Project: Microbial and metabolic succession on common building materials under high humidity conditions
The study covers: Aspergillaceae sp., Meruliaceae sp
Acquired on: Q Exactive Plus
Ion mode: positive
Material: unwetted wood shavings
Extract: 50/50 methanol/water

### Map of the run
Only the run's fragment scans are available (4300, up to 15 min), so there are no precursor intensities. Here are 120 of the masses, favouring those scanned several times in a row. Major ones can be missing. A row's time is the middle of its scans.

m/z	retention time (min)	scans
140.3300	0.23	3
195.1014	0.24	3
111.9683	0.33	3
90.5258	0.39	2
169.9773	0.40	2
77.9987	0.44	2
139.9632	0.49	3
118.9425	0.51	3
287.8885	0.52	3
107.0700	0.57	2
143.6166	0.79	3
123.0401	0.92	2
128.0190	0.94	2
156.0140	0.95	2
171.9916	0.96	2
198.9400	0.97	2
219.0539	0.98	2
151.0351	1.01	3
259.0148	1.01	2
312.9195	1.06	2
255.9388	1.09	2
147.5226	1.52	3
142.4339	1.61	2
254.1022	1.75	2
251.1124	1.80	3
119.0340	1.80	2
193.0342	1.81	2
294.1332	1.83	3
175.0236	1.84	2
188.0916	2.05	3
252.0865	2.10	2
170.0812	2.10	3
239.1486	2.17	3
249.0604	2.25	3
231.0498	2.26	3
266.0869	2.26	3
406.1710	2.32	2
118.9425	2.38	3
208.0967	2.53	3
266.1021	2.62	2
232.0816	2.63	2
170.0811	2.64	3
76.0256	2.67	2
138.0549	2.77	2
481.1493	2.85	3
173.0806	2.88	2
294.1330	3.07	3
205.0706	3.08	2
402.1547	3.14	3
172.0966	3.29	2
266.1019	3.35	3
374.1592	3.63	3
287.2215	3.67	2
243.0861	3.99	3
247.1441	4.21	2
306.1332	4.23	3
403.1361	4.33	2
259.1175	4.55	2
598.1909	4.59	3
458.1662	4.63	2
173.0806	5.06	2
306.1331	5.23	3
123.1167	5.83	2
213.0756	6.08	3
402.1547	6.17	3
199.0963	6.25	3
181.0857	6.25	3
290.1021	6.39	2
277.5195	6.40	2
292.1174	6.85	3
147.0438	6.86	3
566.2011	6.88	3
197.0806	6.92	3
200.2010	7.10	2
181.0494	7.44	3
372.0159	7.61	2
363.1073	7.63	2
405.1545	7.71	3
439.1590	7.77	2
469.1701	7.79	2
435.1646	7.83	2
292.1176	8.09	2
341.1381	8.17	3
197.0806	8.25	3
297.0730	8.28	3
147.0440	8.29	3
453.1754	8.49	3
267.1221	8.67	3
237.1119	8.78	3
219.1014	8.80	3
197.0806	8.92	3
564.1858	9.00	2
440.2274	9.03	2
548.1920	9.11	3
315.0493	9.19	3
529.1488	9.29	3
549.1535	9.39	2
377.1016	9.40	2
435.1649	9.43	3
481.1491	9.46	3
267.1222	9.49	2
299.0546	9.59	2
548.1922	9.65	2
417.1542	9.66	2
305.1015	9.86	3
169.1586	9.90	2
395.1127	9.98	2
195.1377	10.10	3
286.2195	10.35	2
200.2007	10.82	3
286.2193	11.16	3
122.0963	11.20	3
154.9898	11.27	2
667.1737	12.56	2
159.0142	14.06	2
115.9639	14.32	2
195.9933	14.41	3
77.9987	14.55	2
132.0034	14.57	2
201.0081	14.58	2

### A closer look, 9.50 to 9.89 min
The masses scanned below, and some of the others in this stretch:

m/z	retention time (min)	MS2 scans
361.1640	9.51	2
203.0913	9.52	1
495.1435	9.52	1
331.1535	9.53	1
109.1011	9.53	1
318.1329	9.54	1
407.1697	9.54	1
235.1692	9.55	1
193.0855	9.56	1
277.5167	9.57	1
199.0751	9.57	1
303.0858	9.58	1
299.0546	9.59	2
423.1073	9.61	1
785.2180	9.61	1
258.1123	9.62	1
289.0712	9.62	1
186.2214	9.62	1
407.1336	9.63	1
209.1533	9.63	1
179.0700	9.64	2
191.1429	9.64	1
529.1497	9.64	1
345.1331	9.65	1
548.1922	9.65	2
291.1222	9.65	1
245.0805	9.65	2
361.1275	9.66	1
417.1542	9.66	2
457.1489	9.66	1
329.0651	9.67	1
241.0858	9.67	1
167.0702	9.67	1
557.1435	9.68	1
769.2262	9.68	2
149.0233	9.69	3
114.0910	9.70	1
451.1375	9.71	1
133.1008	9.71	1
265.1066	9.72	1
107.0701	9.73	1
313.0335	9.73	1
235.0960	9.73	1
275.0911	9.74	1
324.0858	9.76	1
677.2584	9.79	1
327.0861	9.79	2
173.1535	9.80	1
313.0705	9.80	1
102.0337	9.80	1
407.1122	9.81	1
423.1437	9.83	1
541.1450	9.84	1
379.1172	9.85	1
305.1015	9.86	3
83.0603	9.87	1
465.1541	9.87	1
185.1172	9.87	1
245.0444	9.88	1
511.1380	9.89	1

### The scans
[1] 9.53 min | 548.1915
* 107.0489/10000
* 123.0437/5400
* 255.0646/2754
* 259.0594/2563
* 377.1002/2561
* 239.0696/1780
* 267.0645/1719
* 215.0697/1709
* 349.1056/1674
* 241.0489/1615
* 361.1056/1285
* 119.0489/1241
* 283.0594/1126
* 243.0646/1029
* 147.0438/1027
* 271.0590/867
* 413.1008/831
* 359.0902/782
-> Likely formula C30H26O9 ([M+NH4]+, ion C30H30NO9+).
Peak formulas, by exact mass:
- m/z 107.0489 C7H7O+
- m/z 119.0489 C8H7O+
- m/z 123.0437 C7H7O2+
- m/z 147.0438 C9H7O2+
- m/z 215.0697 C13H11O3+
- m/z 239.0696 C15H11O3+
- m/z 241.0489 C14H9O4+
- m/z 243.0646 C14H11O4+
- m/z 255.0646 C15H11O4+
- m/z 259.0594 C14H11O5+
- m/z 267.0645 C16H11O4+
- m/z 271.0590 C15H11O5+
- m/z 283.0594 C16H11O5+
- m/z 349.1056 C21H17O5+
- m/z 359.0902 C22H15O5+
- m/z 361.1056 C22H17O5+
- m/z 377.1002 C22H17O6+
- m/z 413.1008 C25H17O6+

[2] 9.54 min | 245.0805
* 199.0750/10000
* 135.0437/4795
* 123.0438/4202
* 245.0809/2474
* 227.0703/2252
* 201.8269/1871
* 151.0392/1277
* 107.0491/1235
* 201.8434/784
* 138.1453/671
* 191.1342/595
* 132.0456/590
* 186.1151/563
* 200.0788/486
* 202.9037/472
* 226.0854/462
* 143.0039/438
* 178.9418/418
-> Ion formula C14H13O4+; adduct and structure open. May be an in-source fragment.
Peak formulas, by exact mass:
- m/z 107.0491 C7H7O+
- m/z 123.0438 C7H7O2+
- m/z 135.0437 C8H7O2+
- m/z 151.0392 C8H7O3+ (loss of C6H6O)
- m/z 199.0750 C13H11O2+ (loss of CH2O2)
- m/z 227.0703 C14H11O3+ (loss of H2O)
- m/z 245.0809 C14H13O4+ (precursor)

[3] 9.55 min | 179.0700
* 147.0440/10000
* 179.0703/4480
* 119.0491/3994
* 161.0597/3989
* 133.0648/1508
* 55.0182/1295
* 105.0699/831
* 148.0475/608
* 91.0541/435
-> Level 2: Coniferyl aldehyde | C10H10O3 | [M+H]+ | COc1cc(C=CC=O)ccc1O.
Peak formulas, by exact mass:
- m/z 55.0182 C3H3O+
- m/z 91.0541 C7H7+ benzyl/tropylium
- m/z 105.0699 C8H9+ (loss of C2H2O3)
- m/z 119.0491 C8H7O+ (loss of C2H4O2)
- m/z 133.0648 C9H9O+ (loss of CH2O2)
- m/z 147.0440 C9H7O2+ coumaroyl acylium
- m/z 161.0597 C10H9O2+ (loss of H2O)
- m/z 179.0703 C10H11O3+ (precursor)

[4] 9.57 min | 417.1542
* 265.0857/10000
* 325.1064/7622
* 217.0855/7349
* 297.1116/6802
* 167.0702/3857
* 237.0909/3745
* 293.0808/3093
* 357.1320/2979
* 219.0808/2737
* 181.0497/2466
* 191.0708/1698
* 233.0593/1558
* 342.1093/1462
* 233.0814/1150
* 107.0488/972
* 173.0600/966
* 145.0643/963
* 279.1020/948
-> Likely formula C22H24O8 ([M+H]+, ion C22H25O8+).
Peak formulas, by exact mass:
- m/z 107.0488 C7H7O+
- m/z 145.0643 C10H9O+
- m/z 167.0702 C9H11O3+
- m/z 173.0600 C11H9O2+
- m/z 181.0497 C9H9O4+
- m/z 191.0708 C11H11O3+
- m/z 217.0855 C13H13O3+
- m/z 219.0808 C16H11O+
- m/z 233.0814 C13H13O4+
- m/z 237.0909 C16H13O2+
- m/z 265.0857 C17H13O3+
- m/z 279.1020 C18H15O3+
- m/z 297.1116 C18H17O4+
- m/z 325.1064 C19H17O5+ (loss of C3H8O3)
- m/z 342.1093 C19H18O6+•
- m/z 357.1320 C20H21O6+ (loss of C2H4O2)

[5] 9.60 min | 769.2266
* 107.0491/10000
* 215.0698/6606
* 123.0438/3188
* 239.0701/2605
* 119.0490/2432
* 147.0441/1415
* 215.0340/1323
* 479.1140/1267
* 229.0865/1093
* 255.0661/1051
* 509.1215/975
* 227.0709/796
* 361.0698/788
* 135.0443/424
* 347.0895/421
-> Fragments with one fitting formula: 123.0438 C7H7O2+, 107.0491 C7H7O+.

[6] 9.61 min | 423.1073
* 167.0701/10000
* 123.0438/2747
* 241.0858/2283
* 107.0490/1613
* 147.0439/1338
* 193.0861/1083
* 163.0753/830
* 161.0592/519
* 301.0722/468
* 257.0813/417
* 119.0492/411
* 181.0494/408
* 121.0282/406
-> Best ion formula, uncertain: C23H19O8+.
Chance of each structure for C23H18O8 [M+H]+:
- 13% Interfungin, CC(=O)C(=Cc1ccc(O)c(O)c1)c1c(O)cc(C=Cc2ccc(O)c(O)c2)oc1=O
- 87% not listed
Peak formulas, by exact mass:
- m/z 107.0490 C7H7O+
- m/z 119.0492 C8H7O+
- m/z 121.0282 C7H5O2+
- m/z 123.0438 C7H7O2+
- m/z 147.0439 C9H7O2+
- m/z 161.0592 C10H9O2+
- m/z 163.0753 C10H11O2+
- m/z 167.0701 C9H11O3+
- m/z 181.0494 C9H9O4+
- m/z 193.0861 C11H13O3+
- m/z 241.0858 C15H13O3+
- m/z 257.0813 C15H13O4+

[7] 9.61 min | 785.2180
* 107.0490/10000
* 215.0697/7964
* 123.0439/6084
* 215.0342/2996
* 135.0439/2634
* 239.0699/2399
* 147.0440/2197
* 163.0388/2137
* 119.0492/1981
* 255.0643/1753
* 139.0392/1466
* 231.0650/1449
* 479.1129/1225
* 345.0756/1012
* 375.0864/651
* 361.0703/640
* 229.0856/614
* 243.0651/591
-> Fragments with one fitting formula: 139.0392 C7H7O3+, 123.0439 C7H7O2+, 107.0490 C7H7O+.

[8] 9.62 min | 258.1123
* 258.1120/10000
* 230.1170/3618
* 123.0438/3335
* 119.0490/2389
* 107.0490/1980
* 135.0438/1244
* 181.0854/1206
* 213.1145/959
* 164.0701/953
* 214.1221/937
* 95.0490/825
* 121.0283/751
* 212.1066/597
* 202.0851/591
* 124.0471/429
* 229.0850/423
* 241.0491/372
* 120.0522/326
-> Likely formula C15H15NO3 ([M+H]+, ion C15H16NO3+).
Peak formulas, by exact mass:
- m/z 95.0490 C6H7O+
- m/z 107.0490 C7H7O+
- m/z 119.0490 C8H7O+
- m/z 121.0283 C7H5O2+
- m/z 123.0438 C7H7O2+
- m/z 135.0438 C8H7O2+
- m/z 164.0701 C9H10NO2+ (loss of C6H6O)
- m/z 181.0854 C10H13O3+ (loss of C5H3N)
- m/z 202.0851 C12H12NO2+ (loss of C3H4O)
- m/z 212.1066 C14H14NO+ (loss of CH2O2)
- m/z 213.1145 C14H15NO+•
- m/z 214.1221 C14H16NO+ (loss of CO2)
- m/z 229.0850 C14H13O3+ (loss of CH3N)
- m/z 230.1170 C14H16NO2+ (loss of CO)
- m/z 258.1120 C15H16NO3+ (precursor)

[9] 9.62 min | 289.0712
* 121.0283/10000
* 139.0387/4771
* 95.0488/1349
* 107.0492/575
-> Likely formula C15H12O6 ([M+H]+, ion C15H13O6+).
Chance of each structure for C15H12O6 [M+H]+:
- 16% O=C(Cc1c(O)cc(O)cc1O)C(=O)c1ccc(O)cc1
- 7% 2-(4-hydroxyphenyl)chromene-2,3,5,7-tetrol, OC1=Cc2c(O)cc(O)cc2OC1(O)c1ccc(O)cc1
- 6% O=C1C=C(O)C2=C(O)CC(O)(c3ccc(O)cc3)OC2=C1
- 3% 2,4,4',6-tetrahydroxydibenzoylmethane, O=C(CC(=O)c1c(O)cc(O)cc1O)c1ccc(O)cc1
- 68% not listed
Peak formulas, by exact mass:
- m/z 95.0488 C6H7O+
- m/z 107.0492 C7H7O+
- m/z 121.0283 C7H5O2+
- m/z 139.0387 C7H7O3+

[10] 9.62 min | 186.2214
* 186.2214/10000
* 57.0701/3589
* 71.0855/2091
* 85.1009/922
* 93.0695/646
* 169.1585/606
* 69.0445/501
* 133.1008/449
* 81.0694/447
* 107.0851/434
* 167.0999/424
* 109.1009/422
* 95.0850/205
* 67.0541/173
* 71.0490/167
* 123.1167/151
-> Ion formula C12H28N+; adduct and structure open.
Peak formulas, by exact mass:
- m/z 57.0701 C4H9+
- m/z 71.0855 C5H11+
- m/z 85.1009 C6H13+
- m/z 186.2214 C12H28N+ (precursor)

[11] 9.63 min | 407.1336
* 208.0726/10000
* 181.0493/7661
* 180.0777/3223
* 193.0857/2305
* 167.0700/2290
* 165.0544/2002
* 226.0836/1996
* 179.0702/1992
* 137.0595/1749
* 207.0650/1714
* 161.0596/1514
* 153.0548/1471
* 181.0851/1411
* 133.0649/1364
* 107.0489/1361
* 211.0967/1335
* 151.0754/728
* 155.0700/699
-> Likely formula C20H22O9 ([M+H]+, ion C20H23O9+).
Chance of each structure for C20H22O9 [M+H]+:
- 8% COc1cc(C(=O)C(CO)Oc2c(OC)cc(C=O)cc2OC)cc(OC)c1O (in silico)
- 6% COC(=O)C(c1ccc(O)c(OC)c1)C(CO)Oc1ccc(C(=O)O)cc1OC
- 86% not listed
Peak formulas, by exact mass:
- m/z 107.0489 C7H7O+
- m/z 133.0649 C9H9O+
- m/z 137.0595 C8H9O2+
- m/z 151.0754 C9H11O2+
- m/z 153.0548 C8H9O3+
- m/z 155.0700 C8H11O3+
- m/z 161.0596 C10H9O2+
- m/z 165.0544 C9H9O3+
- m/z 167.0700 C9H11O3+
- m/z 179.0702 C10H11O3+
- m/z 180.0777 C10H12O3+•
- m/z 181.0493 C9H9O4+
- m/z 181.0851 C10H13O3+
- m/z 193.0857 C11H13O3+
- m/z 207.0650 C11H11O4+
- m/z 208.0726 C11H12O4+•
- m/z 211.0967 C11H15O4+
- m/z 226.0836 C11H14O5+•

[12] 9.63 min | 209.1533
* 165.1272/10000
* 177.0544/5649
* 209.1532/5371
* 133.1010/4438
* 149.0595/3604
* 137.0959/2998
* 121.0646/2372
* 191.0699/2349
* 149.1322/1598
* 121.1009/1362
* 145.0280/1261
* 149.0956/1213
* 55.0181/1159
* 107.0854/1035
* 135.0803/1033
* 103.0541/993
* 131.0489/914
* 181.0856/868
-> Ion formula C13H21O2+; adduct and structure open. A better scan would help confirm this.
Chance of each structure for C13H20O2 [M+H]+:
- 28% CC(=O)C=CC12OC1(C)CCCC2(C)C
- 4% CC1CC=C2C(C)(C)CC(=O)CC2(C)O1
- 68% not listed
Peak formulas, by exact mass:
- m/z 55.0181 C3H3O+
- m/z 103.0541 C8H7+
- m/z 107.0854 C8H11+
- m/z 121.0646 C8H9O+ (loss of C5H12O)
- m/z 121.1009 C9H13+ (loss of C4H8O2)
- m/z 133.1010 C10H13+ (loss of C3H8O2)
- m/z 135.0803 C9H11O+ (loss of C4H10O)
- m/z 137.0959 C9H13O+ (loss of C4H8O)
- m/z 149.0956 C10H13O+ (loss of C3H8O)
- m/z 149.1322 C11H17+ (loss of C2H4O2)
- m/z 165.1272 C11H17O+ (loss of C2H4O)
- m/z 209.1532 C13H21O2+ (precursor)

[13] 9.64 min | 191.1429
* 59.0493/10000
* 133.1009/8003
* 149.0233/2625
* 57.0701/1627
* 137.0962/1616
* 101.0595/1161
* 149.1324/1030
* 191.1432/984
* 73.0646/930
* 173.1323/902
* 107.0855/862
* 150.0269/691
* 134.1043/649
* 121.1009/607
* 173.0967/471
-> Ion formula C13H19O+; adduct and structure open.
Peak formulas, by exact mass:
- m/z 57.0701 C4H9+
- m/z 59.0493 C3H7O+
- m/z 73.0646 C4H9O+
- m/z 107.0855 C8H11+ (loss of C5H8O)
- m/z 121.1009 C9H13+ (loss of C4H6O)
- m/z 133.1009 C10H13+ (loss of C3H6O)
- m/z 137.0962 C9H13O+ (loss of C4H6)
- m/z 149.1324 C11H17+ (loss of C2H2O)
- m/z 173.1323 C13H17+ (loss of H2O)
- m/z 191.1432 C13H19O+ (precursor)

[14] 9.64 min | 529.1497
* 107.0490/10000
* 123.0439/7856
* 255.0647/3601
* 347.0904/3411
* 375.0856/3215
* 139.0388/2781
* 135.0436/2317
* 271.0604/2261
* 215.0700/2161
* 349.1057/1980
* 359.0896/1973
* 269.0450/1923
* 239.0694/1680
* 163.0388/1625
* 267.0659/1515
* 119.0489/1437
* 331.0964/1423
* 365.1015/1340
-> Likely formula C30H24O9 ([M+H]+, ion C30H25O9+).
Peak formulas, by exact mass:
- m/z 107.0490 C7H7O+
- m/z 119.0489 C8H7O+
- m/z 123.0439 C7H7O2+
- m/z 135.0436 C8H7O2+
- m/z 139.0388 C7H7O3+
- m/z 163.0388 C9H7O3+
- m/z 215.0700 C13H11O3+
- m/z 239.0694 C15H11O3+
- m/z 255.0647 C15H11O4+
- m/z 269.0450 C15H9O5+
- m/z 271.0604 C15H11O5+
- m/z 331.0964 C21H15O4+
- m/z 347.0904 C21H15O5+
- m/z 349.1057 C21H17O5+
- m/z 359.0896 C22H15O5+
- m/z 365.1015 C21H17O6+
- m/z 375.0856 C22H15O6+

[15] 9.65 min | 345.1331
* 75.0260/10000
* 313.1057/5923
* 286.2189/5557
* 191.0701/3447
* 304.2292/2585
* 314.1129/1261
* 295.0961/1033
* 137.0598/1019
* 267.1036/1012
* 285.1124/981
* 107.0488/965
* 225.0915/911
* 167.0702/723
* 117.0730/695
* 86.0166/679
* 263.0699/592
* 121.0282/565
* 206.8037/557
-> Ion formula C19H21O6+; adduct and structure open. A better scan would help confirm this. Some main peaks are unassigned, so the spectrum may be mixed.

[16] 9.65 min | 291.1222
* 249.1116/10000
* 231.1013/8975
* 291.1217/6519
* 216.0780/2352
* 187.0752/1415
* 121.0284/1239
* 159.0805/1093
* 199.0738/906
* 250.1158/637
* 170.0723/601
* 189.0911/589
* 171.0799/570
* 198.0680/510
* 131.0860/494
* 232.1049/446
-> Ion formula C16H19O5+; adduct and structure open.
Peak formulas, by exact mass:
- m/z 121.0284 C7H5O2+
- m/z 131.0860 C10H11+
- m/z 159.0805 C11H11O+
- m/z 171.0799 C12H11O+
- m/z 187.0752 C12H11O2+
- m/z 189.0911 C12H13O2+
- m/z 216.0780 C13H12O3+•
- m/z 231.1013 C14H15O3+ (loss of C2H4O2)
- m/z 249.1116 C14H17O4+ (loss of C2H2O)
- m/z 291.1217 C16H19O5+ (precursor)

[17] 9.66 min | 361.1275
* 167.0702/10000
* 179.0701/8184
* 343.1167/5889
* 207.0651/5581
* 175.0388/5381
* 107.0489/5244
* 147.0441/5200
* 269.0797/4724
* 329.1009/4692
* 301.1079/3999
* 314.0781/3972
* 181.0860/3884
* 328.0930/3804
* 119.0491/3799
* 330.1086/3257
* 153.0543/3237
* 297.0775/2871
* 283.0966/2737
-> Ion formula C19H21O7+; adduct and structure open.
Peak formulas, by exact mass:
- m/z 107.0489 C7H7O+
- m/z 119.0491 C8H7O+
- m/z 147.0441 C9H7O2+
- m/z 153.0543 C8H9O3+
- m/z 167.0702 C9H11O3+
- m/z 175.0388 C10H7O3+
- m/z 179.0701 C10H11O3+
- m/z 181.0860 C10H13O3+
- m/z 207.0651 C11H11O4+
- m/z 269.0797 C16H13O4+ (loss of C3H8O3)
- m/z 283.0966 C17H15O4+ (loss of C2H6O3)
- m/z 314.0781 C17H14O6+•
- m/z 328.0930 C18H16O6+•
- m/z 329.1009 C18H17O6+ (loss of CH4O)
- m/z 330.1086 C18H18O6+•
- m/z 343.1167 C19H19O6+ (loss of H2O)

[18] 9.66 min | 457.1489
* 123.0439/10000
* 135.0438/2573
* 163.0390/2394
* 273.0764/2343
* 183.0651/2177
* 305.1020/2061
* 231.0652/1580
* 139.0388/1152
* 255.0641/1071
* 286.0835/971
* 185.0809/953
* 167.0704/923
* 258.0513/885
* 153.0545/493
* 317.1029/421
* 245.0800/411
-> Likely formula C24H24O9 ([M+H]+, ion C24H25O9+).
Peak formulas, by exact mass:
- m/z 123.0439 C7H7O2+
- m/z 135.0438 C8H7O2+
- m/z 139.0388 C7H7O3+
- m/z 153.0545 C8H9O3+
- m/z 163.0390 C9H7O3+
- m/z 167.0704 C9H11O3+
- m/z 183.0651 C9H11O4+
- m/z 185.0809 C9H13O4+
- m/z 231.0652 C13H11O4+
- m/z 245.0800 C14H13O4+
- m/z 255.0641 C15H11O4+
- m/z 273.0764 C15H13O5+
- m/z 305.1020 C16H17O6+

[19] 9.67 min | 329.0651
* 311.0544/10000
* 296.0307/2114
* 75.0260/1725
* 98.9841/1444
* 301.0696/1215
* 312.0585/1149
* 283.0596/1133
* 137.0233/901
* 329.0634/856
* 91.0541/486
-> Likely formula C17H12O7 ([M+H]+, ion C17H13O7+).
Peak formulas, by exact mass:
- m/z 91.0541 C7H7+
- m/z 137.0233 C7H5O3+
- m/z 283.0596 C16H11O5+ (loss of CH2O2)
- m/z 301.0696 C16H13O6+ (loss of CO)
- m/z 311.0544 C17H11O6+ (loss of H2O)
- m/z 329.0634 C17H13O7+ (precursor)

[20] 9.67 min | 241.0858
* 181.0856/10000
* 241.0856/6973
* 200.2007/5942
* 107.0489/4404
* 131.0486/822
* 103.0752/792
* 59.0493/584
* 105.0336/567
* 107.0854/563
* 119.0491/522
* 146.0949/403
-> Ion formula C15H13O3+; adduct and structure open.

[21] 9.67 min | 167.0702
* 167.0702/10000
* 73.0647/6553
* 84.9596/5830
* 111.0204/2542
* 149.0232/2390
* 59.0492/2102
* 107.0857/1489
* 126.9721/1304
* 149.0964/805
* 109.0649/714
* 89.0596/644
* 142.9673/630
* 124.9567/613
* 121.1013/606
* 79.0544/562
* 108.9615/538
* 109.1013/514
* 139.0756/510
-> Likely formula C9H10O3 ([M+H]+, ion C9H11O3+).

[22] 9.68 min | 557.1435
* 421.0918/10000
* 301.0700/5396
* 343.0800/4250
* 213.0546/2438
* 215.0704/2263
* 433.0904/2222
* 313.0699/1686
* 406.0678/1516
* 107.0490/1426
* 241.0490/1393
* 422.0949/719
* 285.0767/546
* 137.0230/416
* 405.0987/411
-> Likely formula C31H24O10 ([M+H]+, ion C31H25O10+).
Peak formulas, by exact mass:
- m/z 107.0490 C7H7O+
- m/z 137.0230 C7H5O3+
- m/z 213.0546 C13H9O3+
- m/z 215.0704 C13H11O3+
- m/z 241.0490 C14H9O4+
- m/z 301.0700 C16H13O6+
- m/z 313.0699 C17H13O6+
- m/z 343.0800 C18H15O7+
- m/z 406.0678 C22H14O8+•
- m/z 421.0918 C23H17O8+
- m/z 433.0904 C24H17O8+

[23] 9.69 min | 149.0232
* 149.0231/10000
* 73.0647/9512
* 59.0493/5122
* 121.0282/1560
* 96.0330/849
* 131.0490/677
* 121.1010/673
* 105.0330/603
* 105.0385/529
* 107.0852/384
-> Best ion formula, uncertain: C8H5O3+. The call may need more than this one scan. Some main peaks are unassigned, so the spectrum may be mixed.

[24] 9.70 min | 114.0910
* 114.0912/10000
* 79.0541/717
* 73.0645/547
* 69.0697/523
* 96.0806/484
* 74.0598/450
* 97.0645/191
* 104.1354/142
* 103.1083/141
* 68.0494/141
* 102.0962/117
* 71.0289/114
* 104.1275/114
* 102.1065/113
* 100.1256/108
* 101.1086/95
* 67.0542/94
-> Ion formula C6H12NO+; adduct and structure open.
Peak formulas, by exact mass:
- m/z 67.0542 C5H7+ (loss of CH5NO)
- m/z 68.0494 C4H6N+ (loss of C2H6O)
- m/z 69.0697 C5H9+ (loss of CH3NO)
- m/z 73.0645 C4H9O+ (loss of C2H3N)
- m/z 74.0598 C3H8NO+ (loss of C3H4)
- m/z 79.0541 C6H7+ (loss of H2O + NH3)
- m/z 96.0806 C6H10N+ (loss of H2O)
- m/z 97.0645 C6H9O+ (loss of NH3)
- m/z 114.0912 C6H12NO+ (precursor)

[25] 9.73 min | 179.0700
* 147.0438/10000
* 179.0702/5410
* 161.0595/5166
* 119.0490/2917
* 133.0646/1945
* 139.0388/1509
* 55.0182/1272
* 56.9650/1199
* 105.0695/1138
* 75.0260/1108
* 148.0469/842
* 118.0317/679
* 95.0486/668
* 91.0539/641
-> Level 3: C10H10O3 | [M+H]+ | Coniferyl aldehyde or isomer | COc1cc(C=CC=O)ccc1O.
Peak formulas, by exact mass:
- m/z 55.0182 C3H3O+
- m/z 91.0539 C7H7+ (loss of C3H4O3)
- m/z 95.0486 C6H7O+ (loss of C4H4O2)
- m/z 105.0695 C8H9+ (loss of C2H2O3)
- m/z 119.0490 C8H7O+ (loss of C2H4O2)
- m/z 133.0646 C9H9O+ (loss of CH2O2)
- m/z 147.0438 C9H7O2+ (loss of CH4O)
- m/z 161.0595 C10H9O2+ (loss of H2O)
- m/z 179.0702 C10H11O3+ (precursor)

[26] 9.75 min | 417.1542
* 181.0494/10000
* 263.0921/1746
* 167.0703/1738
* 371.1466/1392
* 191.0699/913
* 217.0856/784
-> Likely formula C22H24O8 ([M+H]+, ion C22H25O8+).
Peak formulas, by exact mass:
- m/z 167.0703 C9H11O3+
- m/z 181.0494 C9H9O4+
- m/z 191.0699 C11H11O3+
- m/z 217.0856 C13H13O3+

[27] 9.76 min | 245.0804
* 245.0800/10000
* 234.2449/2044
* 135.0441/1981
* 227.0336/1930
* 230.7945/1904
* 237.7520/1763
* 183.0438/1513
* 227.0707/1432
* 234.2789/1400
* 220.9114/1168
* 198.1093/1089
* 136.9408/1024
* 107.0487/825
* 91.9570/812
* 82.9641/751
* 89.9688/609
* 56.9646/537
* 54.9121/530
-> Best ion formula, uncertain: C14H13O4+. May be an in-source fragment.

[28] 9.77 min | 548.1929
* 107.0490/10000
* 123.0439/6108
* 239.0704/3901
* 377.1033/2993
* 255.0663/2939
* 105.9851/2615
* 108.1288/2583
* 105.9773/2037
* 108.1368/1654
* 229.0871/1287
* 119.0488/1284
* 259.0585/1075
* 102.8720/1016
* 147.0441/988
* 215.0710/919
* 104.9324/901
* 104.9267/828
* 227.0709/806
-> Fragments with one fitting formula: 123.0439 C7H7O2+, 107.0490 C7H7O+.

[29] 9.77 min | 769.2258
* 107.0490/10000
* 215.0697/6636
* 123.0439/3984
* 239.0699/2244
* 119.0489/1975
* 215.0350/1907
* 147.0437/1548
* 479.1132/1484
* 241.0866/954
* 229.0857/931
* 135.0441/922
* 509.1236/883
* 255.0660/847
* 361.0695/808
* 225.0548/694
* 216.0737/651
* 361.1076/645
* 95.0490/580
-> Fragments with one fitting formula: 123.0439 C7H7O2+, 107.0490 C7H7O+, 95.0490 C6H7O+.

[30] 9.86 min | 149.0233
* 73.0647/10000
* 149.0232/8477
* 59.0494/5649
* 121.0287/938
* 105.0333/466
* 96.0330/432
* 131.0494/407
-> Best ion formula, uncertain: C8H5O3+. The call may need more than this one scan. Some main peaks are unassigned, so the spectrum may be mixed.

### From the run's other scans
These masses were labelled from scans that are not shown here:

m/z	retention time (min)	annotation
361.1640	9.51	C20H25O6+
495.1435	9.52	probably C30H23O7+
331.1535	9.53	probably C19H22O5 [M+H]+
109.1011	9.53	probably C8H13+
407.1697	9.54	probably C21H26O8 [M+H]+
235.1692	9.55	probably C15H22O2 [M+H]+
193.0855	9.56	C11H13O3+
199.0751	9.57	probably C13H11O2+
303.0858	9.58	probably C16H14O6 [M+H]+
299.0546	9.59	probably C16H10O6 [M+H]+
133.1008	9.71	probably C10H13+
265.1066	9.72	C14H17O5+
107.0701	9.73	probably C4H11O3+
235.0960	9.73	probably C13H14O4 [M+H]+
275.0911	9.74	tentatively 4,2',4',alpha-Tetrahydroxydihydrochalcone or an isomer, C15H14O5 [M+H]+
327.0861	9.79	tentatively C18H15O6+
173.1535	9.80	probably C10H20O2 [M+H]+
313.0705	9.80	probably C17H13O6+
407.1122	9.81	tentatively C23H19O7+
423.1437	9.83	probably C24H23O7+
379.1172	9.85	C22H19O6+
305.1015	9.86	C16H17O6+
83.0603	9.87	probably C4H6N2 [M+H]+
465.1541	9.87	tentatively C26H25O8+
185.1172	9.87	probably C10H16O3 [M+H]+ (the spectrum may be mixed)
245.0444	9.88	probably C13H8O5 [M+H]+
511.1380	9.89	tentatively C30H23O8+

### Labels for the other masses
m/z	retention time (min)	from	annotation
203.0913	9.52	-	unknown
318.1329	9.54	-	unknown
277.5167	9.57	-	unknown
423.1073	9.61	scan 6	tentatively C23H19O8+
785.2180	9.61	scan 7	unknown
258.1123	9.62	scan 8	probably C15H15NO3 [M+H]+
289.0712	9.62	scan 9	probably C15H12O6 [M+H]+
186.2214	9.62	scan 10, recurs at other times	C12H28N+ (perhaps background, or a peak's tail)
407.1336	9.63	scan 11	probably C20H22O9 [M+H]+
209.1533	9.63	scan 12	probably C13H21O2+
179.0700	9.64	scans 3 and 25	putatively Coniferyl aldehyde, C10H10O3 [M+H]+
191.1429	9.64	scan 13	C13H19O+
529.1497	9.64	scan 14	probably C30H24O9 [M+H]+
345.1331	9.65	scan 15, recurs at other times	probably C19H21O6+ (the spectrum may be mixed) (perhaps background, or a peak's tail)
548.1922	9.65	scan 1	probably C30H26O9 [M+NH4]+
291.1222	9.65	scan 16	C16H19O5+
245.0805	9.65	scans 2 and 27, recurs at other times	C14H13O4+ (perhaps background, or a peak's tail)
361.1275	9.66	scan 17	C19H21O7+
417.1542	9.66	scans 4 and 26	probably C22H24O8 [M+H]+
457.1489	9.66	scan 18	probably C24H24O9 [M+H]+
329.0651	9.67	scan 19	probably C17H12O7 [M+H]+
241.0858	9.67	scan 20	probably C15H13O3+
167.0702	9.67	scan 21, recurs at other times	probably C9H10O3 [M+H]+ (perhaps background, or a peak's tail)
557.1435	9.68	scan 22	probably C31H24O10 [M+H]+
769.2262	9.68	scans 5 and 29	unknown
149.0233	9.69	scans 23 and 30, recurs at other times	tentatively C8H5O3+ (the spectrum may be mixed) (perhaps background, or a peak's tail)
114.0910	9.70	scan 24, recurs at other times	C6H12NO+ (perhaps background, or a peak's tail)
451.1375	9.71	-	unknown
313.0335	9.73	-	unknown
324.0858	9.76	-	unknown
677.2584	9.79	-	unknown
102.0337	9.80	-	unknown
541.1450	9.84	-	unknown